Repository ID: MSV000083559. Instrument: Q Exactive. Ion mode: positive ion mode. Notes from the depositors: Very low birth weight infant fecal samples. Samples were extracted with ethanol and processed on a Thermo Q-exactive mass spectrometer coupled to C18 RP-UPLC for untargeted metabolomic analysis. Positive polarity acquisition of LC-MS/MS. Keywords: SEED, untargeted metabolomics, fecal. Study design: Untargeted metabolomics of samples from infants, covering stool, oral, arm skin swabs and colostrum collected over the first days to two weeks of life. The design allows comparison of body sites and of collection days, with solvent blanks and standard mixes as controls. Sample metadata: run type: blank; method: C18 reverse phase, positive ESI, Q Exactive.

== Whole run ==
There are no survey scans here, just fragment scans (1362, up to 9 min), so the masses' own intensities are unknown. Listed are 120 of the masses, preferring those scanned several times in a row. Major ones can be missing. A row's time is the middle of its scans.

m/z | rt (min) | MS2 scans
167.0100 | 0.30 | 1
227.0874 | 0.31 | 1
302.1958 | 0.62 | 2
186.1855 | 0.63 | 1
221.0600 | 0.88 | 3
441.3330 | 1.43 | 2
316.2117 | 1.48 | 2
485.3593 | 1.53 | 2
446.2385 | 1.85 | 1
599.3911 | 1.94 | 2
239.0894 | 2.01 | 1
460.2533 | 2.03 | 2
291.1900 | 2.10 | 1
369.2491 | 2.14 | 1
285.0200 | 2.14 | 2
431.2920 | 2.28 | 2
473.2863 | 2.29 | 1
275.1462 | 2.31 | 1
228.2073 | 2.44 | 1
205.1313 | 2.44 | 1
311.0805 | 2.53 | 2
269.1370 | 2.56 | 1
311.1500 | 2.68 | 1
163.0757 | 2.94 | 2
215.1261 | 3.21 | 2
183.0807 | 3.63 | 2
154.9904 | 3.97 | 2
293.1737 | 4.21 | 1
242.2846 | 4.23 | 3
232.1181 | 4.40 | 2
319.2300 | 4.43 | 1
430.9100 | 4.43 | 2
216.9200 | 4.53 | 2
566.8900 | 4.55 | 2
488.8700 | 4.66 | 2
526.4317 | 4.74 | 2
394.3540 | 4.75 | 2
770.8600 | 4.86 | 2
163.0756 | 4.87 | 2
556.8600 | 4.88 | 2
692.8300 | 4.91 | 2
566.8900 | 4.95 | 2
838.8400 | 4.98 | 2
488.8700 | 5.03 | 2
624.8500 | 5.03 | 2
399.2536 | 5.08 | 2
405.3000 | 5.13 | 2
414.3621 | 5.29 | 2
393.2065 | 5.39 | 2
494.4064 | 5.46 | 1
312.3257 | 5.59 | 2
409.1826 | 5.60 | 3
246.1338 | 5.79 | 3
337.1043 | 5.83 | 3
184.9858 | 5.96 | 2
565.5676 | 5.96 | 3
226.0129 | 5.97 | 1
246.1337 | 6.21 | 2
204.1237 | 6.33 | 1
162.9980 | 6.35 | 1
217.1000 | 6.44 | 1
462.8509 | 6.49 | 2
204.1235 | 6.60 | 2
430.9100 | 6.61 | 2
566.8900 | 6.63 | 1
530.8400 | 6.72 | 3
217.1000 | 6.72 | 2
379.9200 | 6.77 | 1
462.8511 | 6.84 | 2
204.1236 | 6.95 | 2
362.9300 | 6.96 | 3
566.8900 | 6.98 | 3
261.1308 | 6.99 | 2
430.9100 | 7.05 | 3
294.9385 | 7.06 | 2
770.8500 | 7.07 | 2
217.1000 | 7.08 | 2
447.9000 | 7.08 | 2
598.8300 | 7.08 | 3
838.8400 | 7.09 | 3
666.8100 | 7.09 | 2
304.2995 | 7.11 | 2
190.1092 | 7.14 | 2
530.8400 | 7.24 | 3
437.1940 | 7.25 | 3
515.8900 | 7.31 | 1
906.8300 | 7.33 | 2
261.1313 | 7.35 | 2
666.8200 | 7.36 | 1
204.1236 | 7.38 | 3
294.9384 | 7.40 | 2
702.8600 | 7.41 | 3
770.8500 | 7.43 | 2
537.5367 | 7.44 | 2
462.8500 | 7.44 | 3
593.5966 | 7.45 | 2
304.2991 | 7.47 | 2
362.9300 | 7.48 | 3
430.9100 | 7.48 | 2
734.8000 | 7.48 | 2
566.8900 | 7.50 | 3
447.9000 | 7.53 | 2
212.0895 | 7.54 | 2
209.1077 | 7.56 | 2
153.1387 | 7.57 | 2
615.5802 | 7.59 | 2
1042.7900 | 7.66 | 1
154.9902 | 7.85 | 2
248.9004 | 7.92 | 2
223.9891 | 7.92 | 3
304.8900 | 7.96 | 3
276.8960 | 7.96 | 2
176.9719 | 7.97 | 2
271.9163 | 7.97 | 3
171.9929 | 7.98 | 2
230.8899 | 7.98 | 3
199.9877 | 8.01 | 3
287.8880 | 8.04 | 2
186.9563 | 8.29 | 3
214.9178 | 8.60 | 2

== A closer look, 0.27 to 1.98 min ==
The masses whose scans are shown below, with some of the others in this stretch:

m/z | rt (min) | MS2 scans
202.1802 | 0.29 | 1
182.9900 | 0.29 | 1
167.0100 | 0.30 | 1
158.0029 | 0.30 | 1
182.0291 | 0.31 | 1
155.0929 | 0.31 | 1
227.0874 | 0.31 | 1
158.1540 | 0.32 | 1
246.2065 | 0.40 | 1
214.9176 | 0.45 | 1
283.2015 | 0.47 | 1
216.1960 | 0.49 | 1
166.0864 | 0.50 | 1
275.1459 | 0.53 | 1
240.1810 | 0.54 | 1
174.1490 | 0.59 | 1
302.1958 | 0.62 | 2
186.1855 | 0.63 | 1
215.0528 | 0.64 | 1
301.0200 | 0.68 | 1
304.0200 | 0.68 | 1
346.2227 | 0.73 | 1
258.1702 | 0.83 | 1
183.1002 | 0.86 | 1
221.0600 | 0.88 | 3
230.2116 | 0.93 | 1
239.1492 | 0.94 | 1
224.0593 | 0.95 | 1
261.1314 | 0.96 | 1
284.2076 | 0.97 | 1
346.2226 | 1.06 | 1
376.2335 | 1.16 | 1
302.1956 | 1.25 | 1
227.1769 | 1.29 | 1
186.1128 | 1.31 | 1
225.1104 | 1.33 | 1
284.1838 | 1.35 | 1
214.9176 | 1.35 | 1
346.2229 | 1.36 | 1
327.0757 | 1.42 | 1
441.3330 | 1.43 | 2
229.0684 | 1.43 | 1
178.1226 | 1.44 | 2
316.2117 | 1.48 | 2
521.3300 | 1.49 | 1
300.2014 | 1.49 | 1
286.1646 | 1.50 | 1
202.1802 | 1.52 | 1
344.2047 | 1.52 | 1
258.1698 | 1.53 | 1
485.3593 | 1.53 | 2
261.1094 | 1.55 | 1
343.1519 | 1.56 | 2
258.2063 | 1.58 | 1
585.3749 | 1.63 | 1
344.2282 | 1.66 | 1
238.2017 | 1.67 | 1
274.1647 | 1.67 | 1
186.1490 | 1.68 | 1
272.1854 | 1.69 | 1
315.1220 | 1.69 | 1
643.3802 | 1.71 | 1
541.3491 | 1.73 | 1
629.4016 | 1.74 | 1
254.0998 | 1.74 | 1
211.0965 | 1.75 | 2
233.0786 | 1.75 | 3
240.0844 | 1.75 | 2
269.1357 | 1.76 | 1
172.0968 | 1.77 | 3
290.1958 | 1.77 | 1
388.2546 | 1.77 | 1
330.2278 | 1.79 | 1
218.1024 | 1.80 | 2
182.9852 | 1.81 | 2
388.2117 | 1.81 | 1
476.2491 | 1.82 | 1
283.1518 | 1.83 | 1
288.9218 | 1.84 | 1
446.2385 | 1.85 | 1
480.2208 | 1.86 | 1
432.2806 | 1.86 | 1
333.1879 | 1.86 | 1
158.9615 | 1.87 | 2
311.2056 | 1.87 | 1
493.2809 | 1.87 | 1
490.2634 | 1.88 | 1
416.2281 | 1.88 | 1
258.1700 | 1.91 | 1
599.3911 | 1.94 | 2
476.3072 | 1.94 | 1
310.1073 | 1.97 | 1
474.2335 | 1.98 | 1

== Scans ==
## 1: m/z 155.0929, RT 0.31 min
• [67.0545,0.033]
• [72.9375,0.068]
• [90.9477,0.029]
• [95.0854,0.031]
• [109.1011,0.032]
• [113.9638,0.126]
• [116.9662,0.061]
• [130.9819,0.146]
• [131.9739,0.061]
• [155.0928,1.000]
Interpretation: Tentative composition C6H11N4O+. Another ion of the same compound would help confirm this.

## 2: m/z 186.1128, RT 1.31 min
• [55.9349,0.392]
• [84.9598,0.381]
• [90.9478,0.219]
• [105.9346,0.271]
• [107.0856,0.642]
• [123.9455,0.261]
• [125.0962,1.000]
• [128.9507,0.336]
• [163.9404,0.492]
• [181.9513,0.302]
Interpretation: Tentative composition C9H16NO3+. This scan alone may not settle the call. Some main peaks are unassigned, so the spectrum may be mixed.

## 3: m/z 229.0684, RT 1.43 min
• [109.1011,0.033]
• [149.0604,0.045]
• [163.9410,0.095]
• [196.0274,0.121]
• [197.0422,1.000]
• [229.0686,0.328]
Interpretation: Ion C8H14NaO6+, likely [M+Na]+ of C8H14O6; structure open. This scan alone may not settle the call. (p = 0.91).
Peak formulas, by exact mass:
  229.0686: C8H14NaO6+ precursor
  197.0422: C7H10NaO5+

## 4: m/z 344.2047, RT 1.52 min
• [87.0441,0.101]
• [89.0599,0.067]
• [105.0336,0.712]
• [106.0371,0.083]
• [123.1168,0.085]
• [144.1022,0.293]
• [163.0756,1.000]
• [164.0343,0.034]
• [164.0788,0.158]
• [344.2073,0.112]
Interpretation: Tentative composition C15H31NNaO6+. Another ion of the same compound would help confirm this. (p = 0.87).
Peak formulas, by exact mass:
  344.2073: C15H31NNaO6+ precursor
  163.0756: C10H11O2+
  144.1022: C7H14NO2+
  123.1168: C9H15+
  105.0336: C7H5O+
  89.0599: C4H9O2+
  87.0441: C4H7O2+

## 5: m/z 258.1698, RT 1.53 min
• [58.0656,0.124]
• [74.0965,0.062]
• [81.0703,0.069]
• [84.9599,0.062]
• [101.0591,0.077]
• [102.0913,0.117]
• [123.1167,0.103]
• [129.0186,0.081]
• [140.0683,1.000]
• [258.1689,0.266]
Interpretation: Ion C13H24NO4+, likely [M+H]+ of C13H23NO4; structure open. Some main peaks are unassigned, so the spectrum may be mixed.

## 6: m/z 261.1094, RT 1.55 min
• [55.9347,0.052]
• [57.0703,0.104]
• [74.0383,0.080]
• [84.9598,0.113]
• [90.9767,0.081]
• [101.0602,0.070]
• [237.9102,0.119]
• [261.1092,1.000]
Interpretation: Tentative composition C13H18NaO4+. Another ion of the same compound would help confirm this.

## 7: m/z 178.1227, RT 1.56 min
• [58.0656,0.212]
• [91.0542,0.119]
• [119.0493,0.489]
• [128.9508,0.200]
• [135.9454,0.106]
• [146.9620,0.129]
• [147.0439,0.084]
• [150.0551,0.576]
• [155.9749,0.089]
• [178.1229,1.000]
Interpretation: Ion C11H16NO+, likely [M+H]+ of C11H15NO; structure open.

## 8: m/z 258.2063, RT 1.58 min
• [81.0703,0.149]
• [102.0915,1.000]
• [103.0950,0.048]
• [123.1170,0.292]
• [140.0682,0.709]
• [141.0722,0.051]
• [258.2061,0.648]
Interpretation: Ion C14H28NO3+, likely [M+H]+ of C14H27NO3; structure open. (p = 0.73).
Chance of each structure for C14H27NO3 [M+H]+:
  CCC(=O)OC1CC(C)(C)N(CCO)C(C)(C)C1 (in silico), p=6%
  CCOC(=O)C1CC(C)(C)N(CCO)C(C)(C)C1, p=6%
  not listed, p=88%
Peak formulas, by exact mass:
  258.2061: C14H28NO3+ precursor
  123.1170: C9H15+
  102.0915: C5H12NO+
  81.0703: C6H9+

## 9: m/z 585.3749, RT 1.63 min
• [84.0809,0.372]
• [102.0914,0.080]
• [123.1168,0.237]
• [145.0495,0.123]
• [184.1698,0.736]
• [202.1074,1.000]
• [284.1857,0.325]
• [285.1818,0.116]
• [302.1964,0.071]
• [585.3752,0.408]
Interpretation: Ion C30H53N2O9+, likely [M+H]+ of C30H52N2O9; structure open. This scan alone may not settle the call. (p = 0.73).
Chance of each structure for C30H52N2O9 [M+H]+:
  CC1(C)CC(O)CC(C)(C)N1CCOC(=O)CCC(=O)OC1CC(C)(C)N(CCOC(=O)CCC(=O)O)C(C)(C)C1 (in silico), p=12%
  not listed, p=88%
Peak formulas, by exact mass:
  585.3752: C30H53N2O9+ precursor
  302.1964: C15H28NO5+
  285.1818: C14H25N2O4+
  284.1857: C15H26NO4+
  202.1074: C9H16NO4+
  184.1698: C11H22NO+
  145.0495: C6H9O4+
  123.1168: C9H15+
  102.0914: C5H12NO+
  84.0809: C5H10N+

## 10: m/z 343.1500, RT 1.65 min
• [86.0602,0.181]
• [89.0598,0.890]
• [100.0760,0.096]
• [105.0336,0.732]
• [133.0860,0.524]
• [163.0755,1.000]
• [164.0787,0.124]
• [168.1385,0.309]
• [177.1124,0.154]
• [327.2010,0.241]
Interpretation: By mass alone: 89.0598 C4H9O2+, 86.0602 C4H8NO+. Commonly read as 89.0598 (polyethylene glycol unit), though other structures fit. Ranked ion formulas (unconfirmed): C15H23N2O7+, score 0.17. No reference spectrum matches.

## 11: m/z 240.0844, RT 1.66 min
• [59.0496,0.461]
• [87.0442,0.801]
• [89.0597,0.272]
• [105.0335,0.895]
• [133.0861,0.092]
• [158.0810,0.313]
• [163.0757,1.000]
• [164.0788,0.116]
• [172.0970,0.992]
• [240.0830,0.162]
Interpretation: Ion C9H15NNaO5+, likely [M+Na]+ of C9H15NO5; structure open. Another ion of the same compound would help confirm this. (p = 0.86).
Peak formulas, by exact mass:
  240.0830: C9H15NNaO5+ precursor
  172.0970: C8H14NO3+
  158.0810: C7H12NO3+
  133.0861: C6H13O3+
  105.0335: C7H5O+
  89.0597: C4H9O2+
  87.0442: C4H7O2+
  59.0496: C3H7O+

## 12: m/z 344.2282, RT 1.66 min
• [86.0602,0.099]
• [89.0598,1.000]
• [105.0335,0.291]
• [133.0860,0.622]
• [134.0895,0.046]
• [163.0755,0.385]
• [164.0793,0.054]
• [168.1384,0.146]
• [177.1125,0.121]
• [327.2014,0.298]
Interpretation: Likely heptaethylene glycol, OCCOCCOCCOCCOCCOCCOCCO (C14H30O8, [M+NH4]+). (p = 0.87). Class: Organooxygen compounds.
Chance of each structure for C14H30O8 [M+NH4]+:
  heptaethylene glycol, OCCOCCOCCOCCOCCOCCOCCO, p=87%
  not listed, p=13%
Peak formulas, by exact mass:
  327.2014: C14H31O8+
  177.1125: C8H17O4+
  168.1384: C10H18NO+
  163.0755: C10H11O2+
  133.0860: C6H13O3+
  105.0335: C7H5O+
  89.0598: C4H9O2+

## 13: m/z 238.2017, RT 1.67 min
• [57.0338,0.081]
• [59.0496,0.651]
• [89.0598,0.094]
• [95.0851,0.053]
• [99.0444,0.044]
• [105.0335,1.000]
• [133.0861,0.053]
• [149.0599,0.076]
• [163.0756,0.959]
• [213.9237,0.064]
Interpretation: No formula scored well. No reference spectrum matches.

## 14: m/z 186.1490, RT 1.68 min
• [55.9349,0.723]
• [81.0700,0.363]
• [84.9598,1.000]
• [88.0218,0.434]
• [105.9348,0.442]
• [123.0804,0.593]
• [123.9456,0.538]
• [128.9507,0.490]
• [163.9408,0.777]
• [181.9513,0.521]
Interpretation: The ion is C10H20NO2+. Some main peaks are unassigned, so the spectrum may be mixed.

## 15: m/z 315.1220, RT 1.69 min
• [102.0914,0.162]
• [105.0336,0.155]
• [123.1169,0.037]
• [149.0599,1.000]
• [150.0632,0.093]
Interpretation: Likely Diethylene glycol dibenzoate, O=C(OCCOCCOC(=O)c1ccccc1)c1ccccc1 (C18H18O5, [M+H]+). (p = 0.84).
Chance of each structure for C18H18O5 [M+H]+:
  Diethylene glycol dibenzoate, O=C(OCCOCCOC(=O)c1ccccc1)c1ccccc1, p=84%
  not listed, p=16%
Peak formulas, by exact mass:
  149.0599: C9H9O2+
  105.0336: C7H5O+ benzoyl

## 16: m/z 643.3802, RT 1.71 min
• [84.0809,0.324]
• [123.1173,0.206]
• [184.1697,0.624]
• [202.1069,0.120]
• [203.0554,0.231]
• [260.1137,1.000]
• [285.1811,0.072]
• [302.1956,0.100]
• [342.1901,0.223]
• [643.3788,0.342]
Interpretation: By mass alone: 123.1173 C9H15+, 84.0809 C5H10N+. Commonly read as 84.0809 (lysine or pipecolate immonium), though other structures fit. No formula scored well. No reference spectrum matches.

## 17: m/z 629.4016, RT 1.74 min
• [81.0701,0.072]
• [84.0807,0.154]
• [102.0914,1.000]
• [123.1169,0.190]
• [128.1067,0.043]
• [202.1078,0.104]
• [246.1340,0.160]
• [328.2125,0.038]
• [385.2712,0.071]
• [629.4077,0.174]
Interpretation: Tentative composition C32H57N2O10+. (p = 0.60).
Chance of each structure for C32H56N2O10 [M+H]+:
  CC1(C)CC(OC(=O)CCC(=O)OCCOC(=O)CCC(=O)OC2CC(C)(C)N(CCO)C(C)(C)C2)CC(C)(C)N1CCO (in silico), p=14%
  not listed, p=86%
Peak formulas, by exact mass:
  629.4077: C32H57N2O10+ precursor
  385.2712: C20H37N2O5+
  246.1340: C11H20NO5+
  202.1078: C9H16NO4+
  128.1067: C7H14NO+
  123.1169: C9H15+
  102.0914: C5H12NO+
  84.0807: C5H10N+
  81.0701: C6H9+

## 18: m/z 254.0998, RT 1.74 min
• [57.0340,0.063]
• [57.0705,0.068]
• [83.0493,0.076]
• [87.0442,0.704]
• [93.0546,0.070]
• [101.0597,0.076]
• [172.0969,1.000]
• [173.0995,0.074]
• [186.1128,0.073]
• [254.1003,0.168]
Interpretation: [M+Na]+ of C10H17NO5; best candidate, uncertain: 2-[acetyl(2-acetyloxyethyl)amino]ethyl acetate, CC(=O)OCCN(CCOC(C)=O)C(C)=O. (p = 0.61).
Chance of each structure for C10H17NO5 [M+Na]+:
  2-[acetyl(2-acetyloxyethyl)amino]ethyl acetate, CC(=O)OCCN(CCOC(C)=O)C(C)=O, p=61%
  not listed, p=39%
Peak formulas, by exact mass:
  254.1003: C10H17NNaO5+ precursor
  186.1128: C9H16NO3+
  172.0969: C8H14NO3+
  101.0597: C5H9O2+
  93.0546: C3H9O3+
  87.0442: C4H7O2+
  83.0493: C5H7O+
  57.0705: C4H9+
  57.0340: C3H5O+

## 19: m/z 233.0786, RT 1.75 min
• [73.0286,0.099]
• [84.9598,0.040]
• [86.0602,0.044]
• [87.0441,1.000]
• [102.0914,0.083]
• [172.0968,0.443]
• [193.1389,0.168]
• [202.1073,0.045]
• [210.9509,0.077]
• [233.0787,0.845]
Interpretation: Ion C11H14NaO4+, likely [M+Na]+ of C11H14O4; structure open. This scan alone may not settle the call. (p = 0.72).
Peak formulas, by exact mass:
  233.0787: C11H14NaO4+ precursor
  87.0441: C4H7O2+
  73.0286: C3H5O2+

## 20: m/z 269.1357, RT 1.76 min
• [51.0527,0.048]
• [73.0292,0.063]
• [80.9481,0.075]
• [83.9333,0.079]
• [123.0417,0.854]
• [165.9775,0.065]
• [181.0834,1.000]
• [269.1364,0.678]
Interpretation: Tentative composition C12H22NaO5+. (p = 0.57).
Peak formulas, by exact mass:
  269.1364: C12H22NaO5+ precursor
  181.0834: C8H14NaO3+
  123.0417: C5H8NaO2+
  73.0292: C3H5O2+

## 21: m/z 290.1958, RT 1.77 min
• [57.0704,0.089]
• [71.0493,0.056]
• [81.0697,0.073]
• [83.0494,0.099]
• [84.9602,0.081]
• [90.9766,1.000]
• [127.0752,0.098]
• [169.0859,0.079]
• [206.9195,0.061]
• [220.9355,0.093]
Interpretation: Tentative composition C14H28NO5+. This scan alone may not settle the call.

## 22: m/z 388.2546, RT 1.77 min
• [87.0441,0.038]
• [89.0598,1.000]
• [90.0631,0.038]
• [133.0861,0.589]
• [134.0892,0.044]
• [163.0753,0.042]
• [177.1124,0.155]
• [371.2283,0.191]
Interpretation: Likely Octaethylene glycol, OCCOCCOCCOCCOCCOCCOCCOCCO (C16H34O9, [M+NH4]+). (p = 0.90). Class: Organooxygen compounds.
Chance of each structure for C16H34O9 [M+NH4]+:
  Octaethylene glycol, OCCOCCOCCOCCOCCOCCOCCOCCO, p=90%
  not listed, p=10%
Peak formulas, by exact mass:
  371.2283: C16H35O9+
  177.1124: C8H17O4+
  163.0753: C10H11O2+
  133.0861: C6H13O3+
  89.0598: C4H9O2+

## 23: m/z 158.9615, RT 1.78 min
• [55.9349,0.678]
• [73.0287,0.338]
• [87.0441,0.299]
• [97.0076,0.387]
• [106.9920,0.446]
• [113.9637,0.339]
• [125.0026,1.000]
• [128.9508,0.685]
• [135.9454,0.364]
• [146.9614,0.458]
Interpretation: Reads as salt cluster ion. (p = 0.80)

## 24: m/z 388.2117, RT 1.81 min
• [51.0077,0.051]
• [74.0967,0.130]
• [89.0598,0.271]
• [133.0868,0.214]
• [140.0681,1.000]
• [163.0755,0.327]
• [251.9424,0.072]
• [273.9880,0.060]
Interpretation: Tentative composition C22H30NO5+. This spectrum alone may not be enough to confirm it. Some main peaks are unassigned, so the spectrum may be mixed.

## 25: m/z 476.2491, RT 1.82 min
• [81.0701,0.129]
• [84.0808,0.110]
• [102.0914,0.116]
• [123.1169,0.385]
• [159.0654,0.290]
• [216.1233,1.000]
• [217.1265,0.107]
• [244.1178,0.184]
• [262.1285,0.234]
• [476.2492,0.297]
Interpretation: By mass alone: 123.1169 C9H15+, 84.0808 C5H10N+, 81.0701 C6H9+. Ranked ion formulas (unconfirmed): C22H38NO10+, score 0.40. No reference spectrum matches.

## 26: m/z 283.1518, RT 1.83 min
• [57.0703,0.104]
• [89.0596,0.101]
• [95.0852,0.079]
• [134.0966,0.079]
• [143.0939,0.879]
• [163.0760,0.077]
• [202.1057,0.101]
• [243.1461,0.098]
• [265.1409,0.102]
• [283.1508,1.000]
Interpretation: Mass differences fit H2O to 265.1409. By mass alone: 134.0966 C9H12N+, 95.0852 C7H11+, 89.0596 C4H9O2+, 57.0703 C4H9+. No formula scored well. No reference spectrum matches.

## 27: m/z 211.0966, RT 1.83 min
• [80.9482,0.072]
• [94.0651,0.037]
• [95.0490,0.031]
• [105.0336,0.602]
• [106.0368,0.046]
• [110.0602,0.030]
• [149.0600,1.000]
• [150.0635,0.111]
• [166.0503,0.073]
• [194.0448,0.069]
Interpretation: [M+H]+ of C11H14O4; a weak lead is 2-(2-Hydroxyethoxy)ethyl benzoate, O=C(OCCOCCO)c1ccccc1 or something close to it. (p = 0.52). Class: Benzene and substituted derivatives.
Chance of each structure for C11H14O4 [M+H]+:
  2-(2-Hydroxyethoxy)ethyl benzoate, O=C(OCCOCCO)c1ccccc1, p=44%
  not listed, p=56%
Peak formulas, by exact mass:
  149.0600: C9H9O2+
  105.0336: C7H5O+

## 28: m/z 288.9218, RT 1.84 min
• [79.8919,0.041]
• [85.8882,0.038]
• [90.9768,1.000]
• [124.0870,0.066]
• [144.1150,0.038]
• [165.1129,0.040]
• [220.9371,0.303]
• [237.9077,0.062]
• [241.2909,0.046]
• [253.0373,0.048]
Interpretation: Reads as inorganic or metal-containing ion. (p = 0.80)

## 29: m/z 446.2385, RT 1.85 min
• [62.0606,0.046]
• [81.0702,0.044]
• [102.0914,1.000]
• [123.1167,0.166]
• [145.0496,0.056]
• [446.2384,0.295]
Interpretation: Tentative composition C21H36NO9+. (p = 0.52).
Chance of each structure for C21H35NO9 [M+H]+:
  CC1(C)CC(OC(=O)CCC(=O)OCCOC(=O)CCC(=O)O)CC(C)(C)N1CCO (in silico), p=21%
  not listed, p=79%
Peak formulas, by exact mass:
  446.2384: C21H36NO9+ precursor
  145.0496: C6H9O4+
  123.1167: C9H15+
  102.0914: C5H12NO+
  81.0702: C6H9+
  62.0606: C2H8NO+

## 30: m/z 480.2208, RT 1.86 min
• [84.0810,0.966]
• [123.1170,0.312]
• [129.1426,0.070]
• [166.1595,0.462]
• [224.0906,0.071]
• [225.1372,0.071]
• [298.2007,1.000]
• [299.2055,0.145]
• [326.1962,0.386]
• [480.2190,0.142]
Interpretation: By mass alone: 166.1595 C11H20N+, 123.1170 C9H15+, 84.0810 C5H10N+. Commonly read as 84.0810 (lysine or pipecolate immonium), though other structures fit. Ranked ion formulas (unconfirmed): C28H34NO4S+, score 0.41. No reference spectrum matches.

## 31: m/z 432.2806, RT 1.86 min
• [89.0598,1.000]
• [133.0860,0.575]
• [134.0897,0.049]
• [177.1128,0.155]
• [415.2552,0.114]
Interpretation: Likely Nonaethylene glycol, OCCOCCOCCOCCOCCOCCOCCOCCOCCO (C18H38O10, [M+NH4]+). (p = 0.88).
Chance of each structure for C18H38O10 [M+NH4]+:
  Nonaethylene glycol, OCCOCCOCCOCCOCCOCCOCCOCCOCCO, p=88%
  not listed, p=12%
Peak formulas, by exact mass:
  415.2552: C18H39O10+
  177.1128: C8H17O4+
  133.0860: C6H13O3+
  89.0598: C4H9O2+

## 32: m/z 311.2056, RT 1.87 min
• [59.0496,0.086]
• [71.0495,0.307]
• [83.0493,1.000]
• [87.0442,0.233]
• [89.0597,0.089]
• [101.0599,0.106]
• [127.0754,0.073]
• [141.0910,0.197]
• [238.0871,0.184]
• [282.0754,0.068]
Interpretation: Tentative composition C14H31O7+. (p = 0.64).
Chance of each structure for C14H30O7 [M+H]+:
  CC(O)COCC(CO)(COCC(C)O)COCC(C)O, p=15%
  not listed, p=85%
Peak formulas, by exact mass:
  141.0910: C8H13O2+
  127.0754: C7H11O2+
  101.0599: C5H9O2+
  89.0597: C4H9O2+
  87.0442: C4H7O2+
  83.0493: C5H7O+
  71.0495: C4H7O+
  59.0496: C3H7O+

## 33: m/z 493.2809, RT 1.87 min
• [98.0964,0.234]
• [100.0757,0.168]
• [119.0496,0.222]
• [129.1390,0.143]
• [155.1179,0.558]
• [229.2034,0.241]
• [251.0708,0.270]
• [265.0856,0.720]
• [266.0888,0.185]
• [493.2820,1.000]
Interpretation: [M+H]+ of C28H36N4O4; a weak lead is O=C1C2c3cc(ccc3OC2c2ccc(O)cc2)C2CC(O)=NCCCN1CCCCNCCCN2 or something close to it. (p = 0.52). Class: 2-arylbenzofuran flavonoids.
Chance of each structure for C28H36N4O4 [M+H]+:
  O=C1C2c3cc(ccc3OC2c2ccc(O)cc2)C2CC(O)=NCCCN1CCCCNCCCN2, p=35%
  O=C1CC2NCCCNCCCCN(CCCN1)C(=O)C=Cc1ccc(O)c(c1)Oc1ccc2cc1, p=12%
  O=C1CC2NCCCNCCCCN(CCCN1)C(=O)C1c3c(cccc32)OC1c1ccc(O)cc1, p=11%
  O=C1CC2NCCCCNCCCN(CCCN1)C(=O)C1c3cc2ccc3OC1c1ccc(O)cc1, p=6%
  not listed, p=36%
Peak formulas, by exact mass:
  493.2820: C28H37N4O4+ precursor
  265.0856: C17H13O3+
  251.0708: C16H11O3+
  229.2034: C11H25N4O+
  155.1179: C8H15N2O+
  129.1390: C7H17N2+
  119.0496: C8H7O+
  100.0757: C5H10NO+
  98.0964: C6H12N+

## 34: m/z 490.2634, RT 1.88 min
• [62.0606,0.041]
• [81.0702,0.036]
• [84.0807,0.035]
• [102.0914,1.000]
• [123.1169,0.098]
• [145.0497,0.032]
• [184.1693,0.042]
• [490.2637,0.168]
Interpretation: By mass alone: 123.1169 C9H15+. Ranked ion formulas (unconfirmed): C27H40NO5S+, score 0.31; C23H40NO10+, score 0.12. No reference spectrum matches.

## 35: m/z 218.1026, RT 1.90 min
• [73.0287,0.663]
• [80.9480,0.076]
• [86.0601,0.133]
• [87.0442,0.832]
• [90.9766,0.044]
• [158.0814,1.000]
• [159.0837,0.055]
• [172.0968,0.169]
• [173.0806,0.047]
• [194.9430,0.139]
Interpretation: Ion C9H16NO5+, likely [M+H]+ of C9H15NO5; structure open. (p = 0.81).
Peak formulas, by exact mass:
  173.0806: C8H13O4+
  172.0968: C8H14NO3+
  158.0814: C7H12NO3+
  87.0442: C4H7O2+
  86.0601: C4H8NO+
  73.0287: C3H5O2+

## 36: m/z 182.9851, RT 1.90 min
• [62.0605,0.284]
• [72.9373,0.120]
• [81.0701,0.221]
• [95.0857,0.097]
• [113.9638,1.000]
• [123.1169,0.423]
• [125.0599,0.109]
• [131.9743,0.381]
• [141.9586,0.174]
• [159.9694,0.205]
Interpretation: Likely iron adduct ion: FeC5H7N2O2+. This scan alone may not settle the call. (p = 0.92)

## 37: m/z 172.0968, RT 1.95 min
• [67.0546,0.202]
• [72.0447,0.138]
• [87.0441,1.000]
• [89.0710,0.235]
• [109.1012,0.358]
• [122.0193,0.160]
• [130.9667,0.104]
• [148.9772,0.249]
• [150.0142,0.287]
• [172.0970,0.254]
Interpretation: Tentative composition C8H14NO3+.

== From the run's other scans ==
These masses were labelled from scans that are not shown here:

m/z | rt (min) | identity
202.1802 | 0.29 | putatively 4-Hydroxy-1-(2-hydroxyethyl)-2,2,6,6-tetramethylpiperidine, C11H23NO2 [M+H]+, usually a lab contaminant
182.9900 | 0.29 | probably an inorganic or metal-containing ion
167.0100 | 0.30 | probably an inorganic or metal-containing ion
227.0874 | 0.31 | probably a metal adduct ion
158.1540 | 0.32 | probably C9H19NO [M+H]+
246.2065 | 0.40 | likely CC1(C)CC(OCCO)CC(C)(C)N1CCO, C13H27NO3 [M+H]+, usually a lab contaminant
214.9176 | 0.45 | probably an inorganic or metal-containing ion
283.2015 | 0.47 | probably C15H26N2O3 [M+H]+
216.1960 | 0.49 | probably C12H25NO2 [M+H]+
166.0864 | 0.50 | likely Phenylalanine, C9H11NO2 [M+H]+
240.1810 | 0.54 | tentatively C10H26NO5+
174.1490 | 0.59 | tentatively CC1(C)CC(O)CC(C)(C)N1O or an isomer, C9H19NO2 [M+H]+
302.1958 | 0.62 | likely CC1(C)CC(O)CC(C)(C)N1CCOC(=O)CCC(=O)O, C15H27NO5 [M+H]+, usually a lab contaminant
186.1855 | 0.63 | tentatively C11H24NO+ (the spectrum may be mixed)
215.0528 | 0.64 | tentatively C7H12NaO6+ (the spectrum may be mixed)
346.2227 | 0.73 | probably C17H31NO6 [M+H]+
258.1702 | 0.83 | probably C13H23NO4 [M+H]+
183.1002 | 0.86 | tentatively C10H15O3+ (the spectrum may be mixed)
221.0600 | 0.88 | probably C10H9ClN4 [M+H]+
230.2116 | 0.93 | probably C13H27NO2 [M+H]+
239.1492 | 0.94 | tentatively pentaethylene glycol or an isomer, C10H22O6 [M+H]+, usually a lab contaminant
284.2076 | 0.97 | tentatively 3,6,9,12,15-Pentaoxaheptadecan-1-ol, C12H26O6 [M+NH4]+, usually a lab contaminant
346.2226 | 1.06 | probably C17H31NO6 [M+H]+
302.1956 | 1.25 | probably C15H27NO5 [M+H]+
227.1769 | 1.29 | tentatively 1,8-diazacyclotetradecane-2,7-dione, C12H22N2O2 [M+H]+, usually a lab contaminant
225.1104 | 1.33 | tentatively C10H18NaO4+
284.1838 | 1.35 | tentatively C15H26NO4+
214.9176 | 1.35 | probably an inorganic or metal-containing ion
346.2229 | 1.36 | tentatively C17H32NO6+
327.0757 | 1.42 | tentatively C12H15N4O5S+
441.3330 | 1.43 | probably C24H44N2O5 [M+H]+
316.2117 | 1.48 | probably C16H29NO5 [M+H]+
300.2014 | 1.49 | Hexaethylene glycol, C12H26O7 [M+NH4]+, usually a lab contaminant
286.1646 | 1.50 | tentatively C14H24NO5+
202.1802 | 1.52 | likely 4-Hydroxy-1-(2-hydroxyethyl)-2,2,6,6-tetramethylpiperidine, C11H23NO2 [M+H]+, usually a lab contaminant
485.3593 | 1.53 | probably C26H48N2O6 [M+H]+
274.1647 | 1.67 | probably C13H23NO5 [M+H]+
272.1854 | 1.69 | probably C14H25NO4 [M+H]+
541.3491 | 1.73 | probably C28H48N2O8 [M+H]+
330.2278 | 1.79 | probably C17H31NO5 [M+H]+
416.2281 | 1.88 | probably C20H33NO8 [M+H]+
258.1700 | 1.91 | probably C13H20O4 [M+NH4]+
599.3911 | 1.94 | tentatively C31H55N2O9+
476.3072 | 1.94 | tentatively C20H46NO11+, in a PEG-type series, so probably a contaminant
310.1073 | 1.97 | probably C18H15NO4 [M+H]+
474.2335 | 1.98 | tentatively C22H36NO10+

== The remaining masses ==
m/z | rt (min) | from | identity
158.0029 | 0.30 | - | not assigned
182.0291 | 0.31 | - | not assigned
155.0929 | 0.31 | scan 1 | tentatively C6H11N4O+
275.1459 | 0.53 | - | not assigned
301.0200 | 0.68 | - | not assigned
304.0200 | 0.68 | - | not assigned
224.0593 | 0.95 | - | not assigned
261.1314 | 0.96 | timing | probably [M+Na]+ of the molecule that gives 239.1492 (tentatively pentaethylene glycol or an isomer), usually a lab contaminant
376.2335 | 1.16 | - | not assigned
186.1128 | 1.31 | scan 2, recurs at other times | tentatively C9H16NO3+ (the spectrum may be mixed) (perhaps background, or a peak's tail)
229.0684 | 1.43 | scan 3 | probably C8H14O6 [M+Na]+
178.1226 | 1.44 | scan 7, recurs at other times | probably C11H15NO [M+H]+ (perhaps background, or a peak's tail)
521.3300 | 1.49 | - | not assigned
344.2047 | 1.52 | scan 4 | tentatively C15H31NNaO6+
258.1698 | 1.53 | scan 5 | probably C13H23NO4 [M+H]+ (the spectrum may be mixed)
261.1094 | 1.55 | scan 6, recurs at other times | tentatively C13H18NaO4+ (perhaps background, or a peak's tail)
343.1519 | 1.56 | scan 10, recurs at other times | not assigned (perhaps background, or a peak's tail)
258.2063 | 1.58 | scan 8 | probably C14H27NO3 [M+H]+
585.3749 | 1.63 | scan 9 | probably C30H52N2O9 [M+H]+
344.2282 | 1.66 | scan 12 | likely heptaethylene glycol, C14H30O8 [M+NH4]+, usually a lab contaminant
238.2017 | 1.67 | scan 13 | not assigned
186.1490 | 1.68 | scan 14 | probably C10H20NO2+ (the spectrum may be mixed)
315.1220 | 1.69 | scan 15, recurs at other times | likely Diethylene glycol dibenzoate, C18H18O5 [M+H]+, usually a lab contaminant (perhaps background, or a peak's tail)
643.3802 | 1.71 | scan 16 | not assigned
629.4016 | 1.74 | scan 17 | tentatively C32H57N2O10+
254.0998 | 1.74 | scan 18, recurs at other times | tentatively 2-[acetyl(2-acetyloxyethyl)amino]ethyl acetate, C10H17NO5 [M+Na]+, usually a lab contaminant (perhaps background, or a peak's tail)
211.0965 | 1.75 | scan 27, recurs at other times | tentatively 2-(2-Hydroxyethoxy)ethyl benzoate or an isomer, C11H14O4 [M+H]+, usually a lab contaminant (perhaps background, or a peak's tail)
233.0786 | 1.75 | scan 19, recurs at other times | probably C11H14O4 [M+Na]+ (perhaps background, or a peak's tail)
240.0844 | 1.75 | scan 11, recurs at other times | probably C9H15NO5 [M+Na]+ (perhaps background, or a peak's tail)
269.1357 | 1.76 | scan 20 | tentatively C12H22NaO5+
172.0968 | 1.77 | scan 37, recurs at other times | tentatively C8H14NO3+ (perhaps background, or a peak's tail)
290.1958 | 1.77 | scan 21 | tentatively C14H28NO5+
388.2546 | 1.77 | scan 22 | likely Octaethylene glycol, C16H34O9 [M+NH4]+, usually a lab contaminant
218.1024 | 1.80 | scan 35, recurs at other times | probably C9H15NO5 [M+H]+ (perhaps background, or a peak's tail)
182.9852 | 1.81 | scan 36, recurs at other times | probably an iron adduct ion (perhaps background, or a peak's tail)
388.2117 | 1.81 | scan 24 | tentatively C22H30NO5+ (the spectrum may be mixed)
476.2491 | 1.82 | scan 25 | not assigned
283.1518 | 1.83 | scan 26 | not assigned
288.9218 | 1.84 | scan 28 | probably an inorganic or metal-containing ion
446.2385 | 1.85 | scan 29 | tentatively C21H36NO9+
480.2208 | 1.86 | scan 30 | not assigned
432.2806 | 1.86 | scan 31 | likely Nonaethylene glycol, C18H38O10 [M+NH4]+, usually a lab contaminant
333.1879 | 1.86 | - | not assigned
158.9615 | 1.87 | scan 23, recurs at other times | probably a salt cluster ion (perhaps background, or a peak's tail)
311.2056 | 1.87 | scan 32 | tentatively C14H31O7+
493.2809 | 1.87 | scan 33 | tentatively O=C1C2c3cc(ccc3OC2c2ccc(O)cc2)C2CC(O)=NCCCN1CCCCNCCCN2 or an isomer, C28H36N4O4 [M+H]+
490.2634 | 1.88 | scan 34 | not assigned

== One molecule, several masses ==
- At 0.94 min, 2 masses probably come from one molecule, tentatively pentaethylene glycol or an isomer (C10H22O6), usually a lab contaminant: 239.1492 [M+H]+ and 261.1314 [M+Na]+.